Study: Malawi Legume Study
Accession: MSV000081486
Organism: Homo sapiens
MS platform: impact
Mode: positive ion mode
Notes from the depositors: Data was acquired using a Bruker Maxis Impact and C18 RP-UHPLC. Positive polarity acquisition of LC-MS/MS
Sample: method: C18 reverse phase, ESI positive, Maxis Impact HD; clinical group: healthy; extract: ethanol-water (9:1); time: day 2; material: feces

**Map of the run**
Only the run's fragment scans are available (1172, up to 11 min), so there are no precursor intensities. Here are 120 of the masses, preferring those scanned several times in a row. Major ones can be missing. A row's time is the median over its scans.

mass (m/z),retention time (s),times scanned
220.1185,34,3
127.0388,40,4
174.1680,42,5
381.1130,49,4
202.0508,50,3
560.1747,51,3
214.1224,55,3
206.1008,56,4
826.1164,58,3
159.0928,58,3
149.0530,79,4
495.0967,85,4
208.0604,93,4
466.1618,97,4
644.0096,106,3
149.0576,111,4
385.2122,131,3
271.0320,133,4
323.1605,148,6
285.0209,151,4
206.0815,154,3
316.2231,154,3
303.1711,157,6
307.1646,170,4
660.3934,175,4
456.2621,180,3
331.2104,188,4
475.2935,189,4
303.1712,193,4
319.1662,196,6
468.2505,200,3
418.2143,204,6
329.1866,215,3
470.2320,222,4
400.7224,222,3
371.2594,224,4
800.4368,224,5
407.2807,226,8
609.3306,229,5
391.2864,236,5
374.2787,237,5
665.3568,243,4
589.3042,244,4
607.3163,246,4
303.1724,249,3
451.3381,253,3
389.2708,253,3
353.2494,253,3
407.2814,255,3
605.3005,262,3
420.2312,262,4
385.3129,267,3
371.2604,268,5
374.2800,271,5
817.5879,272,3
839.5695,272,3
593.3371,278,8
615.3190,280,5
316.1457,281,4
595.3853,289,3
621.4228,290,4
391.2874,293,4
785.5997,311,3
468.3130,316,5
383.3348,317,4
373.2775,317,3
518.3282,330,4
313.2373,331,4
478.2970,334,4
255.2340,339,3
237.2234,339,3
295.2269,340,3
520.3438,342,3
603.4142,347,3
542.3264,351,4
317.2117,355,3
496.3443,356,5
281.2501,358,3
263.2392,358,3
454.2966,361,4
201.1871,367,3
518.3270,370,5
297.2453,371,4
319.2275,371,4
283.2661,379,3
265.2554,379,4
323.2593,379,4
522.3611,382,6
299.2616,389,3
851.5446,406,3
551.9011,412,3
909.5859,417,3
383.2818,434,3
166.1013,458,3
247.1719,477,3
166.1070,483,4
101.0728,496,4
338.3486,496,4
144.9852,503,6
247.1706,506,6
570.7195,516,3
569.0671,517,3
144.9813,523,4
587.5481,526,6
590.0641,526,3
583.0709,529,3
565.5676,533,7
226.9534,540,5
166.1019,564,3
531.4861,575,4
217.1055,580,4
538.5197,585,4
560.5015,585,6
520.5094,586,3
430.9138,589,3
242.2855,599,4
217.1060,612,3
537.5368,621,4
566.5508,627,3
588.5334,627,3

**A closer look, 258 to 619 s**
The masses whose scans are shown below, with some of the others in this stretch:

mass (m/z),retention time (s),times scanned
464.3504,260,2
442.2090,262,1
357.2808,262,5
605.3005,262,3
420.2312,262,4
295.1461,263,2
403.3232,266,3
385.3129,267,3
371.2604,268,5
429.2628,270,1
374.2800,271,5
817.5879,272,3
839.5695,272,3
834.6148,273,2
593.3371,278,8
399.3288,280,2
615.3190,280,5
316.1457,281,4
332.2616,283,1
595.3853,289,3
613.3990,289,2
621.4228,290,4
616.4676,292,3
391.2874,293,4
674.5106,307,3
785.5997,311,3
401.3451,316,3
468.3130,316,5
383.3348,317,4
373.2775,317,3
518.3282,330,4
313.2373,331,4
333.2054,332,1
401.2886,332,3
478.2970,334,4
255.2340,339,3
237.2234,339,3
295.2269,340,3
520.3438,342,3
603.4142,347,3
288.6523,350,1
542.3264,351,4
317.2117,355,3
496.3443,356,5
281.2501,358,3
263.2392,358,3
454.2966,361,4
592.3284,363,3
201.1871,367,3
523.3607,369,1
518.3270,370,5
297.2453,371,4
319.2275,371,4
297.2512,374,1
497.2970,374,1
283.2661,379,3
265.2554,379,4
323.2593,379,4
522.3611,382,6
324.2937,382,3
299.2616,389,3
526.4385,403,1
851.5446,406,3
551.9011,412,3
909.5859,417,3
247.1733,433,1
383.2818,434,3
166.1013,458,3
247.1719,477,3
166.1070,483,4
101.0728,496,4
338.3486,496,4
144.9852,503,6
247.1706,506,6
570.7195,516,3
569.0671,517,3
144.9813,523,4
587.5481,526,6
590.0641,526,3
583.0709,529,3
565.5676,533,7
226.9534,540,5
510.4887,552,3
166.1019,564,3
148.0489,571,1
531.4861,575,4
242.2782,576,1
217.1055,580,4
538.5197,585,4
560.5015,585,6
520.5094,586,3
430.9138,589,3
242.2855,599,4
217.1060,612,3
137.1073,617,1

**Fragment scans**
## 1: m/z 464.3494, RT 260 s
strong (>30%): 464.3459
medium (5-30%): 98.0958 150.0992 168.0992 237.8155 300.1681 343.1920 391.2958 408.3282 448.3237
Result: By mass alone: 98.0958 C6H12N+. Tentative formulas, best first: C26H46N3O4+, score 0.08. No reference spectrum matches.

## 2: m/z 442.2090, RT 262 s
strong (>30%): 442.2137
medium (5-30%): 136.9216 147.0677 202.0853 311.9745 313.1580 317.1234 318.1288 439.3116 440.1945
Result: Tentative composition C25H29N3NaO3+. Another ion of the same compound would help confirm this.

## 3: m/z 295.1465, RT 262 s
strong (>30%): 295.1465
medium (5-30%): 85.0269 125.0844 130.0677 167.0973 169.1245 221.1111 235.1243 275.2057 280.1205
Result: Tentative composition C18H19N2O2+. A better scan would help confirm this.

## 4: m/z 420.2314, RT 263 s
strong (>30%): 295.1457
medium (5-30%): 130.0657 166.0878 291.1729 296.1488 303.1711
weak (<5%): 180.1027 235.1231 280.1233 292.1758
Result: Tentative composition C25H30N3O3+. Estimated probability 0.61.
Peak assignments:
- 130.0657 = C9H8N+
- 295.1457 = C18H19N2O2+ loss of C7H11NO
- 303.1711 = C17H23N2O3+ loss of C8H7N

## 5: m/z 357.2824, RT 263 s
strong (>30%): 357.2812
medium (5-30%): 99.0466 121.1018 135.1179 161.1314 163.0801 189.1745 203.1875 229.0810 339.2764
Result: By mass alone: 135.1179 C10H15+, 121.1018 C9H13+. No formula scored well. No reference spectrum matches.

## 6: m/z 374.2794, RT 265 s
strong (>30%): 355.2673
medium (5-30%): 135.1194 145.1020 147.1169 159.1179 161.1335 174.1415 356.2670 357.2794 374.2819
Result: Mass differences fit H2O to 356.2670. By mass alone: 161.1335 C12H17+, 159.1179 C12H15+, 147.1169 C11H15+, 145.1020 C11H13+. No formula scored well. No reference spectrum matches.

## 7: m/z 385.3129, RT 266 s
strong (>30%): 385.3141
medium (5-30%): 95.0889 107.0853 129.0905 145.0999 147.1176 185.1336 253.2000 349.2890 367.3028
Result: Mass differences fit H2O to 367.3028. By mass alone: 147.1176 C11H15+, 107.0853 C8H11+. No formula scored well. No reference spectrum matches.

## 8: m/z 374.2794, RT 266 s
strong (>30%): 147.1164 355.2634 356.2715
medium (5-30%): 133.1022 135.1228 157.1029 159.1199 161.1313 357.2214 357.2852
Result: By mass alone: 133.1022 C10H13+. Tentative formulas, best first: C22H36N3O2+, score 0.46; C20H41NO3P+, score 0.09. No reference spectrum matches.

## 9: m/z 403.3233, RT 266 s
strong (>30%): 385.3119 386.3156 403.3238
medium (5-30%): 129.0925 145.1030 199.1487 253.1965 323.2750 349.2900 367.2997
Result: Tentatively CC(CCC(O)CCO)C1CCC2C3C(O)CC4CC(O)CCC4(C)C3CC(O)C12C or a related isomer (C26H46O5, [M+H-2H2O]+). Estimated probability 0.64. Class: Steroids and steroid derivatives.
Peak assignments:
- 199.1487 = C15H19+
- 323.2750 = C24H35+
- 349.2900 = C26H37+ loss of 3 H2O
- 367.2997 = C26H39O+ loss of 2 H2O
- 385.3119 = C26H41O2+ loss of H2O
- 403.3238 = C26H43O3+ (precursor)

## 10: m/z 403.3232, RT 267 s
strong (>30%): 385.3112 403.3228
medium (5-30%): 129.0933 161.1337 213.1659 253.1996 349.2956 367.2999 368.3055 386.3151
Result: Ion formula C26H43O3+; adduct and structure open. A better scan would help confirm this. Estimated probability 0.96.
Peak assignments:
- 161.1337 = C12H17+
- 367.2999 = C26H39O+ loss of 2 H2O
- 385.3112 = C26H41O2+ loss of H2O
- 403.3228 = C26H43O3+ (precursor)

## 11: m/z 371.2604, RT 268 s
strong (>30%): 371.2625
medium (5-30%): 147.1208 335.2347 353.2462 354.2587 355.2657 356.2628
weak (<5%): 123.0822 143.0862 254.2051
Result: By mass alone: 143.0862 C11H11+. No formula scored well. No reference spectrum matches.

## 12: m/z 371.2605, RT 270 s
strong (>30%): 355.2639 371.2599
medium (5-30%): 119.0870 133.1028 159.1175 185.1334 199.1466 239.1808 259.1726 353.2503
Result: C24H35O3+; most likely C24H38O5 as [M+H-2H2O]+. No structure assigned.

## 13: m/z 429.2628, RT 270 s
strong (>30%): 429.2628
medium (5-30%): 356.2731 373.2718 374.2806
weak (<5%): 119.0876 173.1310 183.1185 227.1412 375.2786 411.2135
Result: Tentative composition C24H38NaO5+. A better scan would help confirm this.

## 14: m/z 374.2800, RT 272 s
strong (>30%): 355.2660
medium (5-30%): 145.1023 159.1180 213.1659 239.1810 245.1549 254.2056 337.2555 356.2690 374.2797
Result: By mass alone: 159.1180 C12H15+, 145.1023 C11H13+. No formula scored well. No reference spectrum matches.

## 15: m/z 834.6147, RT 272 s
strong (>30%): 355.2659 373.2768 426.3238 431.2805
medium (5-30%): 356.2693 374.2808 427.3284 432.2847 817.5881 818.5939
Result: Ion formula C48H84NO10+; adduct and structure open. Estimated probability 0.97. Class: Steroids and steroid derivatives.
Peak assignments:
- 355.2659 = C24H35O2+
- 426.3238 = C24H44NO5+
- 431.2805 = C26H39O5+
- 817.5881 = C48H81O10+ loss of NH3

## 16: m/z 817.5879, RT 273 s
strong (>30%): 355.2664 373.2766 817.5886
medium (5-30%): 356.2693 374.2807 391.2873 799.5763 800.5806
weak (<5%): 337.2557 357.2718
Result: Ion formula C48H81O10+; adduct and structure open.

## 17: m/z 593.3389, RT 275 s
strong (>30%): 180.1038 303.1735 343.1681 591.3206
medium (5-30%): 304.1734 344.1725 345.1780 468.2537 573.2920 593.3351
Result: Tentatively Urobilinogen, CCC1=C(C)C(Cc2[nH]c(Cc3[nH]c(CC4NC(=O)C(C)=C4CC)c(C)c3CCC(=O)O)c(CCC(=O)O)c2C)NC1=O (C33H44N4O6, [M+H]+). Estimated probability 0.61.
Chance of each structure for C33H44N4O6 [M+H]+:
- Urobilinogen, CCC1=C(C)C(Cc2[nH]c(Cc3[nH]c(CC4NC(=O)C(C)=C4CC)c(C)c3CCC(=O)O)c(CCC(=O)O)c2C)NC1=O (61%)
- CCC1=C(C)C(Cc2[nH]c(Cc3[nH]c(CC4NC(=O)C(CC)=C4C)c(C)c3CCC(=O)O)c(CCC(=O)O)c2C)NC1=O (5%)
- not listed (34%)
Peak assignments:
- 303.1735 = C22H23O+
- 468.2537 = C31H34NO3+
- 593.3351 = C33H45N4O6+ (precursor)

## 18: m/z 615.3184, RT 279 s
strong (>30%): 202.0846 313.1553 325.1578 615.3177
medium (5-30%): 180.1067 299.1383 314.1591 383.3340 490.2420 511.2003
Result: Elutes with scan 17, and the two masses fit one molecule, C33H44N4O6, as [M+H]+ there and [M+Na]+ here. That would make the ion C33H44N4NaO6+.
Chance of each structure for C33H44N4O6 [M+Na]+:
- Urobilinogen, CCC1=C(C)C(Cc2[nH]c(Cc3[nH]c(CC4NC(=O)C(C)=C4CC)c(C)c3CCC(=O)O)c(CCC(=O)O)c2C)NC1=O (37%)
- CCC1=C(C)C(Cc2[nH]c(Cc3[nH]c(CC4NC(=O)C(CC)=C4C)c(C)c3CCC(=O)O)c(CCC(=O)O)c2C)NC1=O (3%)
- not listed (60%)
Peak assignments:
- 202.0846 = C10H13NNaO2+

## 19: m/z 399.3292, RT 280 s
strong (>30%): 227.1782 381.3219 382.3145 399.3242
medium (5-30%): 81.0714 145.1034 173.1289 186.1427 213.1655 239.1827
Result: Ion formula C27H43O2+; adduct and structure open. A better scan would help confirm this. Some main peaks are unassigned, so the spectrum may be mixed.

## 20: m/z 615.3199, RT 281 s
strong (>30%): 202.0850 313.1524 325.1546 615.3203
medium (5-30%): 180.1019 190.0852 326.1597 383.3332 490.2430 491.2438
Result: Elutes with scan 17, and the two masses fit one molecule, C33H44N4O6, as [M+H]+ there and [M+Na]+ here. Tentatively Urobilinogen, CCC1=C(C)C(Cc2[nH]c(Cc3[nH]c(CC4NC(=O)C(C)=C4CC)c(C)c3CCC(=O)O)c(CCC(=O)O)c2C)NC1=O (C33H44N4O6, [M+Na]+). Estimated probability 0.67. Class: Tetrapyrroles and derivatives. A better scan would help confirm this.
Chance of each structure for C33H44N4O6 [M+Na]+:
- Urobilinogen, CCC1=C(C)C(Cc2[nH]c(Cc3[nH]c(CC4NC(=O)C(C)=C4CC)c(C)c3CCC(=O)O)c(CCC(=O)O)c2C)NC1=O (67%)
- CCC1=C(C)C(Cc2[nH]c(Cc3[nH]c(CC4NC(=O)C(CC)=C4C)c(C)c3CCC(=O)O)c(CCC(=O)O)c2C)NC1=O (6%)
- not listed (27%)
Peak assignments:
- 180.1019 = C10H14NO2+
- 615.3203 = C33H44N4NaO6+ (precursor)

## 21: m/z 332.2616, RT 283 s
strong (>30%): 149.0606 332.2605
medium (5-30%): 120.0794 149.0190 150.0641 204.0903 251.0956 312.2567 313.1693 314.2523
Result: Tentative composition C21H34NO2+. A better scan would help confirm this.

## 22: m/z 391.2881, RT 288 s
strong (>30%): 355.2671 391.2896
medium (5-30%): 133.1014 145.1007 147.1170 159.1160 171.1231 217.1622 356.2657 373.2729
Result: Mass differences fit 2 H2O to 355.2671. By mass alone: 147.1170 C11H15+, 133.1014 C10H13+. No formula scored well. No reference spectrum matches.

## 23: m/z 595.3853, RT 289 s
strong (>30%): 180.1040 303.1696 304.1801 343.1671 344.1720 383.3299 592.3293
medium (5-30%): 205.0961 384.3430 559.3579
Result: Ion formula C33H55O9+; adduct and structure open. A better scan would help confirm this. Some main peaks are unassigned, so the spectrum may be mixed.

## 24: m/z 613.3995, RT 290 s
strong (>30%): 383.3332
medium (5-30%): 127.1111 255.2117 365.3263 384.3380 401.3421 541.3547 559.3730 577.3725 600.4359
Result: Tentatively cholestane-3,7,12,25-tetrol-3-glucuronide, CC(CCCC(C)(C)O)C1CCC2C3C(O)CC4CC(OC5OC(C(=O)O)C(O)C(O)C5O)CCC4(C)C3CC(O)C12C or a related isomer (C33H56O10, [M+H]+). Estimated probability 0.51. Class: Steroids and steroid derivatives.
Chance of each structure for C33H56O10 [M+H]+:
- cholestane-3,7,12,25-tetrol-3-glucuronide, CC(CCCC(C)(C)O)C1CCC2C3C(O)CC4CC(OC5OC(C(=O)O)C(O)C(O)C5O)CCC4(C)C3CC(O)C12C (20%)
- not listed (80%)
Peak assignments:
- 127.1111 = C8H15O+
- 255.2117 = C19H27+
- 383.3332 = C27H43O+
- 401.3421 = C27H45O2+
- 541.3547 = C33H49O6+
- 577.3725 = C33H53O8+ loss of 2 H2O

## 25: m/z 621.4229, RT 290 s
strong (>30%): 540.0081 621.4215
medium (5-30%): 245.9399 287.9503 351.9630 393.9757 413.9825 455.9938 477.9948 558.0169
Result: Tentative composition C30H62NaO11+. Another ion of the same compound would help confirm this. Some main peaks are unassigned, so the spectrum may be mixed.

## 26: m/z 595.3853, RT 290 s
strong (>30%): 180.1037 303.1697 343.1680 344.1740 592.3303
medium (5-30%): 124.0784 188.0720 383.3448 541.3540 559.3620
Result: Ion formula C33H55O9+; adduct and structure open. A better scan would help confirm this. Some main peaks are unassigned, so the spectrum may be mixed.

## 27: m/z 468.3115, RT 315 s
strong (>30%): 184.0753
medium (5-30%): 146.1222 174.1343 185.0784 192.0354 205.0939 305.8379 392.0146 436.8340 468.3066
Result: Tentative composition C22H47NO7P+. A better scan would help confirm this. Estimated probability 0.75.
Peak assignments:
- 184.0753 = C12H10NO+
- 468.3066 = C22H47NO7P+ (precursor)

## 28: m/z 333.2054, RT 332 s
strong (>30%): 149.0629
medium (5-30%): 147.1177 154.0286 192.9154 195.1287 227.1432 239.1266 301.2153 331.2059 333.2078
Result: Tentative composition C20H29O4+. A better scan would help confirm this. Some main peaks are unassigned, so the spectrum may be mixed.

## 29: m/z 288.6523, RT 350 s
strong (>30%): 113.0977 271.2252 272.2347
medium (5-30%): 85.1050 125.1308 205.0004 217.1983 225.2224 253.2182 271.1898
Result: No formula scored well. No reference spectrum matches.

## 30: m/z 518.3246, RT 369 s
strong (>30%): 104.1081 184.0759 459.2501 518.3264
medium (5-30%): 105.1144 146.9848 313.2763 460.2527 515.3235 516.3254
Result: Ion formula C24H50NNaO7P+; adduct and structure open. Estimated probability 1.00. Class: Glycerophospholipids.
Peak assignments:
- 104.1081 = C5H14NO+
- 146.9848 = C4H4O4P+
- 184.0759 = C12H10NO+
- 459.2501 = C21H41NaO7P+ loss of C3H9N
- 518.3264 = C24H50NNaO7P+ (precursor)

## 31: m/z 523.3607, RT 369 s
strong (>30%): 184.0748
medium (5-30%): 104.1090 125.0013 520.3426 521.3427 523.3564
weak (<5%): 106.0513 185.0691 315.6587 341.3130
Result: Tentative composition C26H53NO7P+. The selected precursor is its M+1 isotope peak. Estimated probability 0.85.

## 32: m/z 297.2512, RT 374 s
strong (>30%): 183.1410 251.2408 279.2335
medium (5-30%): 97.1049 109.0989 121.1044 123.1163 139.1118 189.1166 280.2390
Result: No formula scored well. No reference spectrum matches.

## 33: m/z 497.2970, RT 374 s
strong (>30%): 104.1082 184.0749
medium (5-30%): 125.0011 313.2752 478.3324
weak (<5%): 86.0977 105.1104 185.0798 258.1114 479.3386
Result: Tentative composition C22H46N2O8P+. Estimated probability 0.53.
Peak assignments:
- 86.0977 = C5H12N+
- 104.1082 = C5H14NO+
- 125.0011 = C2H6O4P+

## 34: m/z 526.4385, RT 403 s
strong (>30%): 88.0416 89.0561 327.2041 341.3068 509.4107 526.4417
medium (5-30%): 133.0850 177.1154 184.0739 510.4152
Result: Mass differences fit NH3 to 509.4107. No formula scored well. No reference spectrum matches.

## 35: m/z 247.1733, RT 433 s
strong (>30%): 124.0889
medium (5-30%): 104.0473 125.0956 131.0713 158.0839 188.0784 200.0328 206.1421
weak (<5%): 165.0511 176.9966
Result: Possibly a dimer of the ion at 124.0889. Tentative formulas, best first: C13H27O2S+, score 0.36. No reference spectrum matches.

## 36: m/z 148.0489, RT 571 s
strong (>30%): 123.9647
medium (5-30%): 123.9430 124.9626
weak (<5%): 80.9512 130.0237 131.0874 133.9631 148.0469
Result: Tentative composition C5H7N3NaO+. Another ion of the same compound would help confirm this. Some main peaks are unassigned, so the spectrum may be mixed.

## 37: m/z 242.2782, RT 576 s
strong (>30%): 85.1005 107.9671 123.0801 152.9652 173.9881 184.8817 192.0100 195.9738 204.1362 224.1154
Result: No formula scored well. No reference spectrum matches.

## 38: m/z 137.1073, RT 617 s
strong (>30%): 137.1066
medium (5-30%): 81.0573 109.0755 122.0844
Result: C8H13N2+; most likely C8H12N2 as [M+H]+. No structure assigned. Estimated probability 0.99.
Chance of each structure for C8H12N2 [M+H]+:
- 2,3-Diethylpyrazine, CCc1nccnc1CC (34%)
- N,n-dimethyl-1,4-phenylenediamine, CN(C)c1ccc(N)cc1 (11%)
- 3,8-dimethyl-3,8-diazatricyclo[5.1.0.02,4]oct-5-ene, CN1C2C=CC3C(C21)N3C (10%)
- 2,6-Diethylpyrazine, CCc1cncc(CC)n1 (9%)
- not listed (36%)
Peak assignments:
- 109.0755 = C6H9N2+ loss of C2H4
- 137.1066 = C8H13N2+ (precursor)

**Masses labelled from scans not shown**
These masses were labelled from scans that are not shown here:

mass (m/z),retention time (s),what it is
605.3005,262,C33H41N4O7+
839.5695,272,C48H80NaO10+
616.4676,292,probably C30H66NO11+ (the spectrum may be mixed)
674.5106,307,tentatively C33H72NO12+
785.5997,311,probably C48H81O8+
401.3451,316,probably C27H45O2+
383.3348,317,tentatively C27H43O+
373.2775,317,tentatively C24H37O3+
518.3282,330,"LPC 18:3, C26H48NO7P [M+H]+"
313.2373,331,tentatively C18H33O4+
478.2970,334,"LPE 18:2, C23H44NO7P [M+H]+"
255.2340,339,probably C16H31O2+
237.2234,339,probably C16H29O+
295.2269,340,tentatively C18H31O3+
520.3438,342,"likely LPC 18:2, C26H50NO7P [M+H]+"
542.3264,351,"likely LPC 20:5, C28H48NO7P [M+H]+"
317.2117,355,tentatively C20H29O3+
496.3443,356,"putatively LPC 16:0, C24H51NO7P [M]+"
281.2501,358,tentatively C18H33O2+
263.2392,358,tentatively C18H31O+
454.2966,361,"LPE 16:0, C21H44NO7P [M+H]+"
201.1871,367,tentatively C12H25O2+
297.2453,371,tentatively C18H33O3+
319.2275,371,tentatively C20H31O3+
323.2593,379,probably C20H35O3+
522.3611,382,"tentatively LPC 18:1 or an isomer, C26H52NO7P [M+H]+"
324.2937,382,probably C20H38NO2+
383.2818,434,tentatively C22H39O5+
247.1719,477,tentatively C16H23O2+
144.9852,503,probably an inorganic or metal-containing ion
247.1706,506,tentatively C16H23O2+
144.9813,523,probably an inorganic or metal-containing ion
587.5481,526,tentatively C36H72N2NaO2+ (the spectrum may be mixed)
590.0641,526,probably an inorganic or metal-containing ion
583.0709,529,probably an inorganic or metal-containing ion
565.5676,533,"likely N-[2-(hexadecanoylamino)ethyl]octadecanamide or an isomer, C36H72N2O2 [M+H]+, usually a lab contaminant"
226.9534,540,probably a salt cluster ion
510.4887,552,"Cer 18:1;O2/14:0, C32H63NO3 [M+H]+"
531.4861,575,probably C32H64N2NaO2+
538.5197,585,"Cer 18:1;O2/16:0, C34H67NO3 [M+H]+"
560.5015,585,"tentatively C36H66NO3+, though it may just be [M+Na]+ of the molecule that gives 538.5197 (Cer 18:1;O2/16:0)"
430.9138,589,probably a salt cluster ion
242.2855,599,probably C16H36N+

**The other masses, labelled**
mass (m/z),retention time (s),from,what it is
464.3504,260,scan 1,unassigned
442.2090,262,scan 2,tentatively C25H29N3NaO3+
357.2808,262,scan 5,unassigned
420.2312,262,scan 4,tentatively C25H30N3O3+
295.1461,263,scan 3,tentatively C18H19N2O2+
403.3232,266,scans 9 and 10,"tentatively CC(CCC(O)CCO)C1CCC2C3C(O)CC4CC(O)CCC4(C)C3CC(O)C12C or an isomer, C26H46O5 [M+H-2H2O]+"
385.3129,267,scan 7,unassigned
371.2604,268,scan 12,probably C24H38O5 [M+H-2H2O]+
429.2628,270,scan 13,tentatively C24H38NaO5+
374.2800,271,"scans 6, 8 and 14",unassigned
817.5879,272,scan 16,probably C48H81O10+
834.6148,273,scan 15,C48H84NO10+
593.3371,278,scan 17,"tentatively Urobilinogen, C33H44N4O6 [M+H]+"
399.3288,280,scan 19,probably C27H43O2+ (the spectrum may be mixed)
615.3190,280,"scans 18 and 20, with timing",probably [M+Na]+ of the molecule that gives 593.3371 (tentatively Urobilinogen)
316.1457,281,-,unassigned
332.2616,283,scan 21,tentatively C21H34NO2+
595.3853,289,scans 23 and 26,probably C33H55O9+ (the spectrum may be mixed)
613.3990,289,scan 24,"tentatively cholestane-3,7,12,25-tetrol-3-glucuronide or an isomer, C33H56O10 [M+H]+"
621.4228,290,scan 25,tentatively C30H62NaO11+ (the spectrum may be mixed)
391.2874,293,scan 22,unassigned
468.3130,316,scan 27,tentatively C22H47NO7P+
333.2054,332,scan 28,tentatively C20H29O4+ (the spectrum may be mixed)
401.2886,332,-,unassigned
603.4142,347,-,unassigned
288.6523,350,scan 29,unassigned
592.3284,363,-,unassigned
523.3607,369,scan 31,perhaps an isotope peak of C26H53NO7P+
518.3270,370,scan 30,C24H50NNaO7P+
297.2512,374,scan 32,unassigned
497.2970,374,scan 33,tentatively C22H46N2O8P+
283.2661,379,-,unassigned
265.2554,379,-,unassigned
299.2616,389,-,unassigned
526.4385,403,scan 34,unassigned
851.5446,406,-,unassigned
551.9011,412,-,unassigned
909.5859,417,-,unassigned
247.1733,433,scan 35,unassigned
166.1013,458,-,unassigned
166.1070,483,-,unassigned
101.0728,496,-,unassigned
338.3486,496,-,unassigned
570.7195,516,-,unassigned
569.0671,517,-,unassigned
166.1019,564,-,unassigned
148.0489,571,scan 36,tentatively C5H7N3NaO+ (the spectrum may be mixed)
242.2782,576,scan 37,unassigned
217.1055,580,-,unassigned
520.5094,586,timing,probably [M+H-H2O]+ of the molecule that gives 538.5197 (Cer 18:1;O2/16:0)
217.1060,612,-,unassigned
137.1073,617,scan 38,probably C8H12N2 [M+H]+

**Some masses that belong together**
- At 278 s, 2 masses probably come from one molecule, tentatively Urobilinogen (C33H44N4O6): 593.3371 [M+H]+ and 615.3190 [M+Na]+.
- At 585 s, 2 masses probably come from one molecule, Cer 18:1;O2/16:0 (C34H67NO3): 538.5197 [M+H]+ and 520.5094 [M+H-H2O]+.